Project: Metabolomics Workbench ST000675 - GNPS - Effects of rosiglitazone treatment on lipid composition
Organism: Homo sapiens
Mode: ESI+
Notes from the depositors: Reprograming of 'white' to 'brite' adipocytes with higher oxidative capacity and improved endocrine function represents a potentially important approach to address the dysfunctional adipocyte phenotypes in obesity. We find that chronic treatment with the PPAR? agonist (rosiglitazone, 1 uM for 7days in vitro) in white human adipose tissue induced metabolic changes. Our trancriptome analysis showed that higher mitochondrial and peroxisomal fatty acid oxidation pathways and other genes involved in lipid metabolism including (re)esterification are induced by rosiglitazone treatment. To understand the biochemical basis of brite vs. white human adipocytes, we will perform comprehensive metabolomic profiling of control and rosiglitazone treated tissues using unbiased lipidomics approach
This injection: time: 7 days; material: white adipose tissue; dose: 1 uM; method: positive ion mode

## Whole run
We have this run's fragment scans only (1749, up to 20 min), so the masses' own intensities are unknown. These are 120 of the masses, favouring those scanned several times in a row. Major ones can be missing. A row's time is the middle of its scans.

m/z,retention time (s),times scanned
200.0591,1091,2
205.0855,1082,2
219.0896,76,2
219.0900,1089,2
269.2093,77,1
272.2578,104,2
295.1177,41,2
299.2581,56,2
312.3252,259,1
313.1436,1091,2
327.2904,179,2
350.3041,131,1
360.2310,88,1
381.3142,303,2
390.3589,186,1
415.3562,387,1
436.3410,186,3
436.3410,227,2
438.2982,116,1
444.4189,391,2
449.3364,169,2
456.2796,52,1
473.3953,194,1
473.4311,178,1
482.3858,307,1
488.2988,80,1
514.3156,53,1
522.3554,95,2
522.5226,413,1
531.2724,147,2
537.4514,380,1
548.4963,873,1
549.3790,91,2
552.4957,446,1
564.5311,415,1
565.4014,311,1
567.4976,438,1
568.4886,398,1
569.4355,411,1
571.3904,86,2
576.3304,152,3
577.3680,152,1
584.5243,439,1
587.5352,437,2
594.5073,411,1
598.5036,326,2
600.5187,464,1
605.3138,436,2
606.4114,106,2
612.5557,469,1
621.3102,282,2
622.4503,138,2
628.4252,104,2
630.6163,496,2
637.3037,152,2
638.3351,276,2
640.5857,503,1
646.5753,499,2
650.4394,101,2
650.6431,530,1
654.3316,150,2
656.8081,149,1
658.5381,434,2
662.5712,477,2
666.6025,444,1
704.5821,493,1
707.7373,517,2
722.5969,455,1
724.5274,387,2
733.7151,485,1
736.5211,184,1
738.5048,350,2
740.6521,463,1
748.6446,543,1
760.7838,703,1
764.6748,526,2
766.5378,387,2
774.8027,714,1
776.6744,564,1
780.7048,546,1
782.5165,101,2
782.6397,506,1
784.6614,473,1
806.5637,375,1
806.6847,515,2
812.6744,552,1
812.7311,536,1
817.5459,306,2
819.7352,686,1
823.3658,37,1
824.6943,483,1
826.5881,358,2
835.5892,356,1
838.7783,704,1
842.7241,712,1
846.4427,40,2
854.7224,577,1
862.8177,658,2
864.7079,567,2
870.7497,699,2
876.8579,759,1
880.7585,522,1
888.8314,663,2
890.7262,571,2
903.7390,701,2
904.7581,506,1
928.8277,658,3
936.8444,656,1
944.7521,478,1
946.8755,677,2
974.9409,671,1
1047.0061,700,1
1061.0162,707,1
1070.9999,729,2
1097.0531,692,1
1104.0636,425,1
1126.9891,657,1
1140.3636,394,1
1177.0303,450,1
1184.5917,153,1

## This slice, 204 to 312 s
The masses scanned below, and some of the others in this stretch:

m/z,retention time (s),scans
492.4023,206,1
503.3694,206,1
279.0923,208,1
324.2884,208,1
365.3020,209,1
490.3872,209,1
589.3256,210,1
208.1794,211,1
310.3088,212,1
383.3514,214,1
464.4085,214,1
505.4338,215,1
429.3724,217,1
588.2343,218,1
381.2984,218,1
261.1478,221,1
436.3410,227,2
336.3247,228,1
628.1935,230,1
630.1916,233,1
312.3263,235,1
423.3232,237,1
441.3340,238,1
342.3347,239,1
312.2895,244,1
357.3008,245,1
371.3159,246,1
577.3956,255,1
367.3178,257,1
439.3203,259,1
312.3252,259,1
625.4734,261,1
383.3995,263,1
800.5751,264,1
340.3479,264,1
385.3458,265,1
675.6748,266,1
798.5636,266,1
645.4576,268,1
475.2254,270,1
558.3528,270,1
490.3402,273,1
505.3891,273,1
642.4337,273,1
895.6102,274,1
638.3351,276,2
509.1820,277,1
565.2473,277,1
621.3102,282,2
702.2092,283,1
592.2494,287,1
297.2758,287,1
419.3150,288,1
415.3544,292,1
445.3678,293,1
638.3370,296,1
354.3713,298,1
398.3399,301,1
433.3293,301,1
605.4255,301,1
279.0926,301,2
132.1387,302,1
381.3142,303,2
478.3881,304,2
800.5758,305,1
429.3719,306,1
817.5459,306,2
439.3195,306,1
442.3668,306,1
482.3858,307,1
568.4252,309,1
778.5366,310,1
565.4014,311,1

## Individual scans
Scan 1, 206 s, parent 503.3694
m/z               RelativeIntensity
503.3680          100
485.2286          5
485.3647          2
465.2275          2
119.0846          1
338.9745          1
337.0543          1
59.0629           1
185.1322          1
Ion formula C29H52NaO5+; adduct and structure open. This ion alone may not settle the call.

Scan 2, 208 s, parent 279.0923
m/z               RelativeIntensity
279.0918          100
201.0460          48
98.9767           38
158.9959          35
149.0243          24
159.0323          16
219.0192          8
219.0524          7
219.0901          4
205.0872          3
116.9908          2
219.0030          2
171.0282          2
Triphenylphosphine oxide, O=P(c1ccccc1)(c1ccccc1)c1ccccc1 or a close isomer (C18H15OP, [M+H]+).

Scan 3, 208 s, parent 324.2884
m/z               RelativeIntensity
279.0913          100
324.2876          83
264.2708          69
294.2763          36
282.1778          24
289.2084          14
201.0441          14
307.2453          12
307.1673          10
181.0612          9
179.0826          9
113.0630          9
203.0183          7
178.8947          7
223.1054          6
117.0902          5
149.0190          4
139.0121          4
Tentative composition C20H38NO2+.

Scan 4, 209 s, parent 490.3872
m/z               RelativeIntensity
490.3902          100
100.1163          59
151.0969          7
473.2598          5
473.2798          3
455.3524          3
Tentative composition C30H52NO4+. A better scan would help confirm this.

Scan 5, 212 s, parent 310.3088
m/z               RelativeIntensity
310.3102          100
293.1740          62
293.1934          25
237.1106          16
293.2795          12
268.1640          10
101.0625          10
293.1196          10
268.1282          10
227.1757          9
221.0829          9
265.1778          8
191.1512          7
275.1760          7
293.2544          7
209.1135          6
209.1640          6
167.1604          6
Tentative composition C20H40NO+. A better scan would help confirm this.

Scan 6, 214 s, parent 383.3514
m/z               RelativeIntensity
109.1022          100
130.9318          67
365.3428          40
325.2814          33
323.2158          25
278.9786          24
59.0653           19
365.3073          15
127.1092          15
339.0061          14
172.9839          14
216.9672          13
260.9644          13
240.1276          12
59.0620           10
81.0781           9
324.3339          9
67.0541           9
Tentative composition C24H47O3+.

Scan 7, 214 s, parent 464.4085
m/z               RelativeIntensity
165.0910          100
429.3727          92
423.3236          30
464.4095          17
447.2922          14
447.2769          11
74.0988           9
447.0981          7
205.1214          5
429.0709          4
C29H54NO3+; most likely C29H50O3 as [M+NH4]+. No structure assigned.
Fragment ions:
- 165.0910 C10H13O2+
- 205.1214 C13H17O2+
- 429.3727 C29H49O2+ (loss of H2O + NH3)
- 464.4095 C29H54NO3+ (precursor)
Ranked candidates for C29H50O3 [M+NH4]+:
- Cc1c(C)c2c(c(C)c1O)CCC(C)(CCCC(C)CCCC(C)CCCC(C)(C)O)O2 (25%)
- 13-hydroxy-alpha-tocopherol, Cc1c(C)c2c(c(C)c1O)CCC(C)(CCCC(C)CCCC(C)CCCC(C)CO)O2 (9%)
- Tocopherylquinone, CC1=C(C)C(=O)C(CCC(C)(O)CCCC(C)CCCC(C)CCCC(C)C)=C(C)C1=O (8%)
- Cc1c(C)c2c(c(C)c1O)CCC(C)(CCCC(C)CCCC(C)CCC(O)C(C)C)O2 (5%)
- Cc1c(C)c(O)c(C=CC(C)CCCC(C)CCCC(C)CCCC(C)(C)O)c(C)c1O (4%)
- none of these (49%)

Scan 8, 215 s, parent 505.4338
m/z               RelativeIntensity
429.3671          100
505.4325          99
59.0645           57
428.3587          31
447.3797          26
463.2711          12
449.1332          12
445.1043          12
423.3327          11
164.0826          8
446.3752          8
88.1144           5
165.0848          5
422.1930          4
Tentative composition C31H57N2O3+. This ion alone may not settle the call.

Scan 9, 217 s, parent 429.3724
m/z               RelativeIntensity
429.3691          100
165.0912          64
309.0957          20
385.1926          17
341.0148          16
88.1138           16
Tentative composition C29H49O2+. A better scan would help confirm this.

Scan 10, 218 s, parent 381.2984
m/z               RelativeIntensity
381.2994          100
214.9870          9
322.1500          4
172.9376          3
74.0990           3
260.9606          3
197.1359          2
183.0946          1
Tentative composition C21H42NaO4+. This ion alone may not settle the call.

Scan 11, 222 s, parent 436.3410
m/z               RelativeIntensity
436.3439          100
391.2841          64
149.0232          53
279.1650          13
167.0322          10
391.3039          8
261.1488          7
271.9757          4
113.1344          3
Tentative composition C26H46NO4+. This spectrum alone may not be enough to confirm it.
Fragment ions:
- 149.0232 C8H5O3+
- 391.2841 C24H39O4+ (loss of C2H7N)
- 436.3439 C26H46NO4+ (precursor)

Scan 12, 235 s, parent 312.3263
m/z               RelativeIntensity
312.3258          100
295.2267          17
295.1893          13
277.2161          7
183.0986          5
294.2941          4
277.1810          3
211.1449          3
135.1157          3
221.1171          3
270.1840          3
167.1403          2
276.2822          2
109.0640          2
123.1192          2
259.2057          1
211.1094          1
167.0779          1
No confident formula. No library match.

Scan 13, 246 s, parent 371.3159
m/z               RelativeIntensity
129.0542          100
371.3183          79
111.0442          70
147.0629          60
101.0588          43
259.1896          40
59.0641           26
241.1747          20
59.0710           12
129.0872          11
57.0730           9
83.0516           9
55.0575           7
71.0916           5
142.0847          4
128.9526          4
Putatively Di(2-ethylhexyl) adipate (C22H42O4, [M+H]+): C(CCC(=O)OCC(CC)CCCC)CC(=O)OCC(CC)CCCC. Compound class: Fatty Acyls.
Fragment ions:
- 101.0588 C5H9O2+
- 111.0442 C6H7O2+
- 129.0542 C6H9O3+
- 259.1896 C14H27O4+ (piece *OC(=O)CCCCC(=O)OCC(CC)CCCC)
- 371.3183 C22H43O4+ (precursor)

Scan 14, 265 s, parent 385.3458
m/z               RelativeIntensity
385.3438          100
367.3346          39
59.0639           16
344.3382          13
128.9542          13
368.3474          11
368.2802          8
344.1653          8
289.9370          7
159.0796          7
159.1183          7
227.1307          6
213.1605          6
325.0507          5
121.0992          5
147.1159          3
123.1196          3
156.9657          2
C27H45O+; most likely C27H44O as [M+H]+. No structure assigned.

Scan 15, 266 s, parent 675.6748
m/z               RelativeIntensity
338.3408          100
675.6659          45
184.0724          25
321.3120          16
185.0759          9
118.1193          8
Likely the lipid FA 22:1 amide (C22H43NO, [2M+H]+). This ion alone may not settle the call.
Fragment ions:
- 338.3408 C22H44NO+

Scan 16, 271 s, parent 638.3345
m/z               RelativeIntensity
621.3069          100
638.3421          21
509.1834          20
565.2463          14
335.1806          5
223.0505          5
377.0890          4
Tentative composition C33H54NO7P2+.
Fragment ions:
- 335.1806 C26H23+
- 377.0890 C15H23O7P2+
- 509.1834 C25H35O7P2+ (loss of C8H19N)
- 565.2463 C29H43O7P2+ (loss of C4H11N)
- 621.3069 C33H51O7P2+ (loss of NH3)
- 638.3421 C33H54NO7P2+ (precursor)
Ranked candidates for C33H50O7P2 [M+NH4]+:
- CC(C)(C)c1ccc(OP2OCC3(CO2)COP(=O)(Oc2ccc(C(C)(C)C)cc2C(C)(C)C)OC3)c(C(C)(C)C)c1 (37%)
- none of these (63%)

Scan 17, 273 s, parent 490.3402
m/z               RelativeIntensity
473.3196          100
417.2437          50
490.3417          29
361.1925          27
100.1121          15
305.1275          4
Tentative composition C31H44N3O2+.
Fragment ions:
- 100.1121 C6H14N+
- 361.1925 C23H25N2O2+ (loss of C8H19N)
- 473.3196 C31H41N2O2+ (loss of NH3)
- 490.3417 C31H44N3O2+ (precursor)

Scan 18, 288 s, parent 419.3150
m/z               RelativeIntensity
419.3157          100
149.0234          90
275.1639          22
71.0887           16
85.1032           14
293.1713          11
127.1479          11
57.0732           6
[M+H]+ of C26H42O4; probably Diisononyl phthalate, CC(C)CCCCCCOC(=O)c1ccccc1C(=O)OCCCCCCC(C)C or a near isomer. Class: Benzene and substituted derivatives.
Fragment ions:
- 127.1479 C9H19+
- 149.0234 C8H5O3+
- 275.1639 C17H23O3+ (loss of C9H20O)
- 419.3157 C26H43O4+ (precursor)

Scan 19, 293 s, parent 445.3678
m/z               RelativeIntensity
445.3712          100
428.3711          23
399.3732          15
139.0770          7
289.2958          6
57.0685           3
Tentative composition C29H49O3+. A better scan would help confirm this.

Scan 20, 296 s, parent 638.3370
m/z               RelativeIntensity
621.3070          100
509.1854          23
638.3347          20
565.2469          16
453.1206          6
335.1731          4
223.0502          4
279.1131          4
Tentative composition C33H54NO7P2+.
Fragment ions:
- 335.1731 C12H33O6P2+
- 453.1206 C21H27O7P2+ (loss of C12H27N)
- 509.1854 C25H35O7P2+ (loss of C8H19N)
- 565.2469 C29H43O7P2+ (loss of C4H11N)
- 621.3070 C33H51O7P2+ (loss of NH3)
- 638.3347 C33H54NO7P2+ (precursor)
Ranked candidates for C33H50O7P2 [M+NH4]+:
- CC(C)(C)c1ccc(OP2OCC3(CO2)COP(=O)(Oc2ccc(C(C)(C)C)cc2C(C)(C)C)OC3)c(C(C)(C)C)c1 (37%)
- none of these (63%)

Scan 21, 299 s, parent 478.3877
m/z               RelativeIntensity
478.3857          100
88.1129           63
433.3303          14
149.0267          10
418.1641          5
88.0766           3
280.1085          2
Tentative composition C29H52NO4+.
Fragment ions:
- 88.1129 C5H14N+
- 433.3303 C27H45O4+ (loss of C2H7N)
- 478.3857 C29H52NO4+ (precursor)

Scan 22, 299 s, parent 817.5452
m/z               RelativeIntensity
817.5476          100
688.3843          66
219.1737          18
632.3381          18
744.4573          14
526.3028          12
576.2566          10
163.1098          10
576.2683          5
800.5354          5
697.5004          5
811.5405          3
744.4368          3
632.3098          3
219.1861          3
Tentative composition C48H73N4O7+. A better scan would help confirm this.

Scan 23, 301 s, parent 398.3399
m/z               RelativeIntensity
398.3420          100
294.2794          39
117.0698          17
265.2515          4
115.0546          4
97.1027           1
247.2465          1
Ion formula C27H44NO+; adduct and structure open.
Fragment ions:
- 115.0546 C9H7+
- 117.0698 C9H9+
- 265.2515 C18H33O+ (loss of C9H11N)
- 294.2794 C19H36NO+ (loss of C8H8)
- 398.3420 C27H44NO+ (precursor)

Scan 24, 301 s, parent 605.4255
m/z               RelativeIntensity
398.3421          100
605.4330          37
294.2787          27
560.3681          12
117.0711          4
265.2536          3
Precursor loses C2H7N to 560.3681. Candidate ion formulas, none certain: C33H57N4O6+, score 0.12. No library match.

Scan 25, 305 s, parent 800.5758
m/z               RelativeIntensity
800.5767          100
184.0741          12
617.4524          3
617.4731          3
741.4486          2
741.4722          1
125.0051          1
C44H83NO9P+; most likely C44H82NO9P as [M+H]+. No structure assigned. Class: Glycerophospholipids.
Fragment ions:
- 184.0741 C5H15NO4P+
- 617.4524 C34H66O7P+ (loss of C10H17NO2)
- 617.4731 C38H65O6+
- 800.5767 C44H83NO9P+ (precursor)

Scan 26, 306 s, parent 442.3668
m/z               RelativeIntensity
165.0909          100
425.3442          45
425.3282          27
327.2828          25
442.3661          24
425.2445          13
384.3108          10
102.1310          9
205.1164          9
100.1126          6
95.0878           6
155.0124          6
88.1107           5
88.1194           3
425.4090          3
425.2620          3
Ion formula C29H48NO2+; adduct and structure open. Class: Prenol lipids.
Fragment ions:
- 165.0909 C10H13O2+
- 425.3442 C29H45O2+ (loss of NH3)
- 442.3661 C29H48NO2+ (precursor)
Ranked candidates for C29H44O2 [M+NH4]+:
- alpha-Tocotrienol, CC(C)=CCCC(C)=CCCC(C)=CCCC1(C)CCc2c(C)c(O)c(C)c(C)c2O1 (32%)
- COc1cc2c(c(C)c1C)OC(C)(CCC=C(C)CCC=C(C)CCC=C(C)C)CC2 (5%)
- none of these (63%)

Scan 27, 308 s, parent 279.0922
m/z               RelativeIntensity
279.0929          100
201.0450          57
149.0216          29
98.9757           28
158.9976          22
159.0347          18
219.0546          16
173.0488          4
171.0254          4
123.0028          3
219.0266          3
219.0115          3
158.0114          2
Triphenylphosphine oxide, O=P(c1ccccc1)(c1ccccc1)c1ccccc1 or a close isomer (C18H15OP, [M+H]+).

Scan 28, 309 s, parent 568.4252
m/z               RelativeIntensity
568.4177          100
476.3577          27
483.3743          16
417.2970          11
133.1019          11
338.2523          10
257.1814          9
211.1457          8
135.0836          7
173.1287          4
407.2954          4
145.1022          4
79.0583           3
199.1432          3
Small ions: 145.1022 C11H13+, 133.1019 C10H13+. No confident formula. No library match.

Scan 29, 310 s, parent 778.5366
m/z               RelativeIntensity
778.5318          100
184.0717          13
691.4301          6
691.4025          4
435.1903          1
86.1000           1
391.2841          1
[M+H]+ of PC 36:6, C44H76NO8P (rule-based lipid annotation).
Fragment ions:
- 391.2841 C24H39O4+
- 435.1903 C23H32O6P+
- 691.4301 C39H64O8P+ (loss of C5H13N)
- 778.5318 C44H77NO8P+ (precursor)

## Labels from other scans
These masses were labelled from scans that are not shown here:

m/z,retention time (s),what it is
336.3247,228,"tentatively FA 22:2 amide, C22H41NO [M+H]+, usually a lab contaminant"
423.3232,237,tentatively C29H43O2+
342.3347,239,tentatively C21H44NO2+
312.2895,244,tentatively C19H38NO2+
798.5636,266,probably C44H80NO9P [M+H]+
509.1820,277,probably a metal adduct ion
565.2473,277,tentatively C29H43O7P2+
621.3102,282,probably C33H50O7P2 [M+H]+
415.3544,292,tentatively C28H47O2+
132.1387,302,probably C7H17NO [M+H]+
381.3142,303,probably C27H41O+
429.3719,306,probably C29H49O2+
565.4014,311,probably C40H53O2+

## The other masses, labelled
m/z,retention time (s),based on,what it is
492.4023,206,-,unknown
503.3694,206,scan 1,probably C29H52NaO5+
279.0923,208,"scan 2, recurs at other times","likely Triphenylphosphine oxide or an isomer, C18H15OP [M+H]+, usually a lab contaminant (perhaps background, or a peak's tail)"
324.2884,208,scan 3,tentatively C20H38NO2+
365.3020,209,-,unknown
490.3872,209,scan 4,tentatively C30H52NO4+
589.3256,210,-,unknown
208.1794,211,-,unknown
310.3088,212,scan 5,tentatively C20H40NO+
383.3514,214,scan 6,tentatively C24H47O3+
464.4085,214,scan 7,probably C29H50O3 [M+NH4]+
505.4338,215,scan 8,tentatively C31H57N2O3+
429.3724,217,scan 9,tentatively C29H49O2+
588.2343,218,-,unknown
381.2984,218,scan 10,tentatively C21H42NaO4+
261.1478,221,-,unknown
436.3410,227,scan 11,tentatively C26H46NO4+
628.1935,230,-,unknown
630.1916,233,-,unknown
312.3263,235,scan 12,unknown
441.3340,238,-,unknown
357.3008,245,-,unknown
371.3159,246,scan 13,"putatively Di(2-ethylhexyl) adipate, C22H42O4 [M+H]+, usually a lab contaminant"
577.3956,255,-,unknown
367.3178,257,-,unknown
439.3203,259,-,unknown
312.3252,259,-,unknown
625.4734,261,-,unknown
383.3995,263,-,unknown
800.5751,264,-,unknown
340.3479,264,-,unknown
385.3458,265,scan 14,probably C27H44O [M+H]+
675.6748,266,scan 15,"likely FA 22:1 amide, C22H43NO [2M+H]+, usually a lab contaminant"
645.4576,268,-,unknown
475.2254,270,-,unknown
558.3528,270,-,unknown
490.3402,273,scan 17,tentatively C31H44N3O2+
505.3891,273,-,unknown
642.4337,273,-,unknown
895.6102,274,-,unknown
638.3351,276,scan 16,tentatively C33H54NO7P2+
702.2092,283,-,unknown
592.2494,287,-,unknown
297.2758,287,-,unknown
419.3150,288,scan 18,"likely Diisononyl phthalate or an isomer, C26H42O4 [M+H]+, usually a lab contaminant"
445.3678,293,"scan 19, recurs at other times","tentatively C29H49O3+ (perhaps background, or a peak's tail)"
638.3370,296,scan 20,tentatively C33H54NO7P2+
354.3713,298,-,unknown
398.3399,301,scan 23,C27H44NO+
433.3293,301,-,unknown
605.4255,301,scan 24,unknown
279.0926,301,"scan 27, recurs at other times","likely Triphenylphosphine oxide or an isomer, C18H15OP [M+H]+, usually a lab contaminant (perhaps background, or a peak's tail)"
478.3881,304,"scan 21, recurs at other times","tentatively C29H52NO4+ (perhaps background, or a peak's tail)"
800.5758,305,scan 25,probably C44H82NO9P [M+H]+
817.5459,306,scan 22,tentatively C48H73N4O7+
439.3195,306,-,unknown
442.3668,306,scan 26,C29H48NO2+
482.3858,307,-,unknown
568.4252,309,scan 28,unknown
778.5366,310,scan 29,"PC 36:6, C44H76NO8P [M+H]+"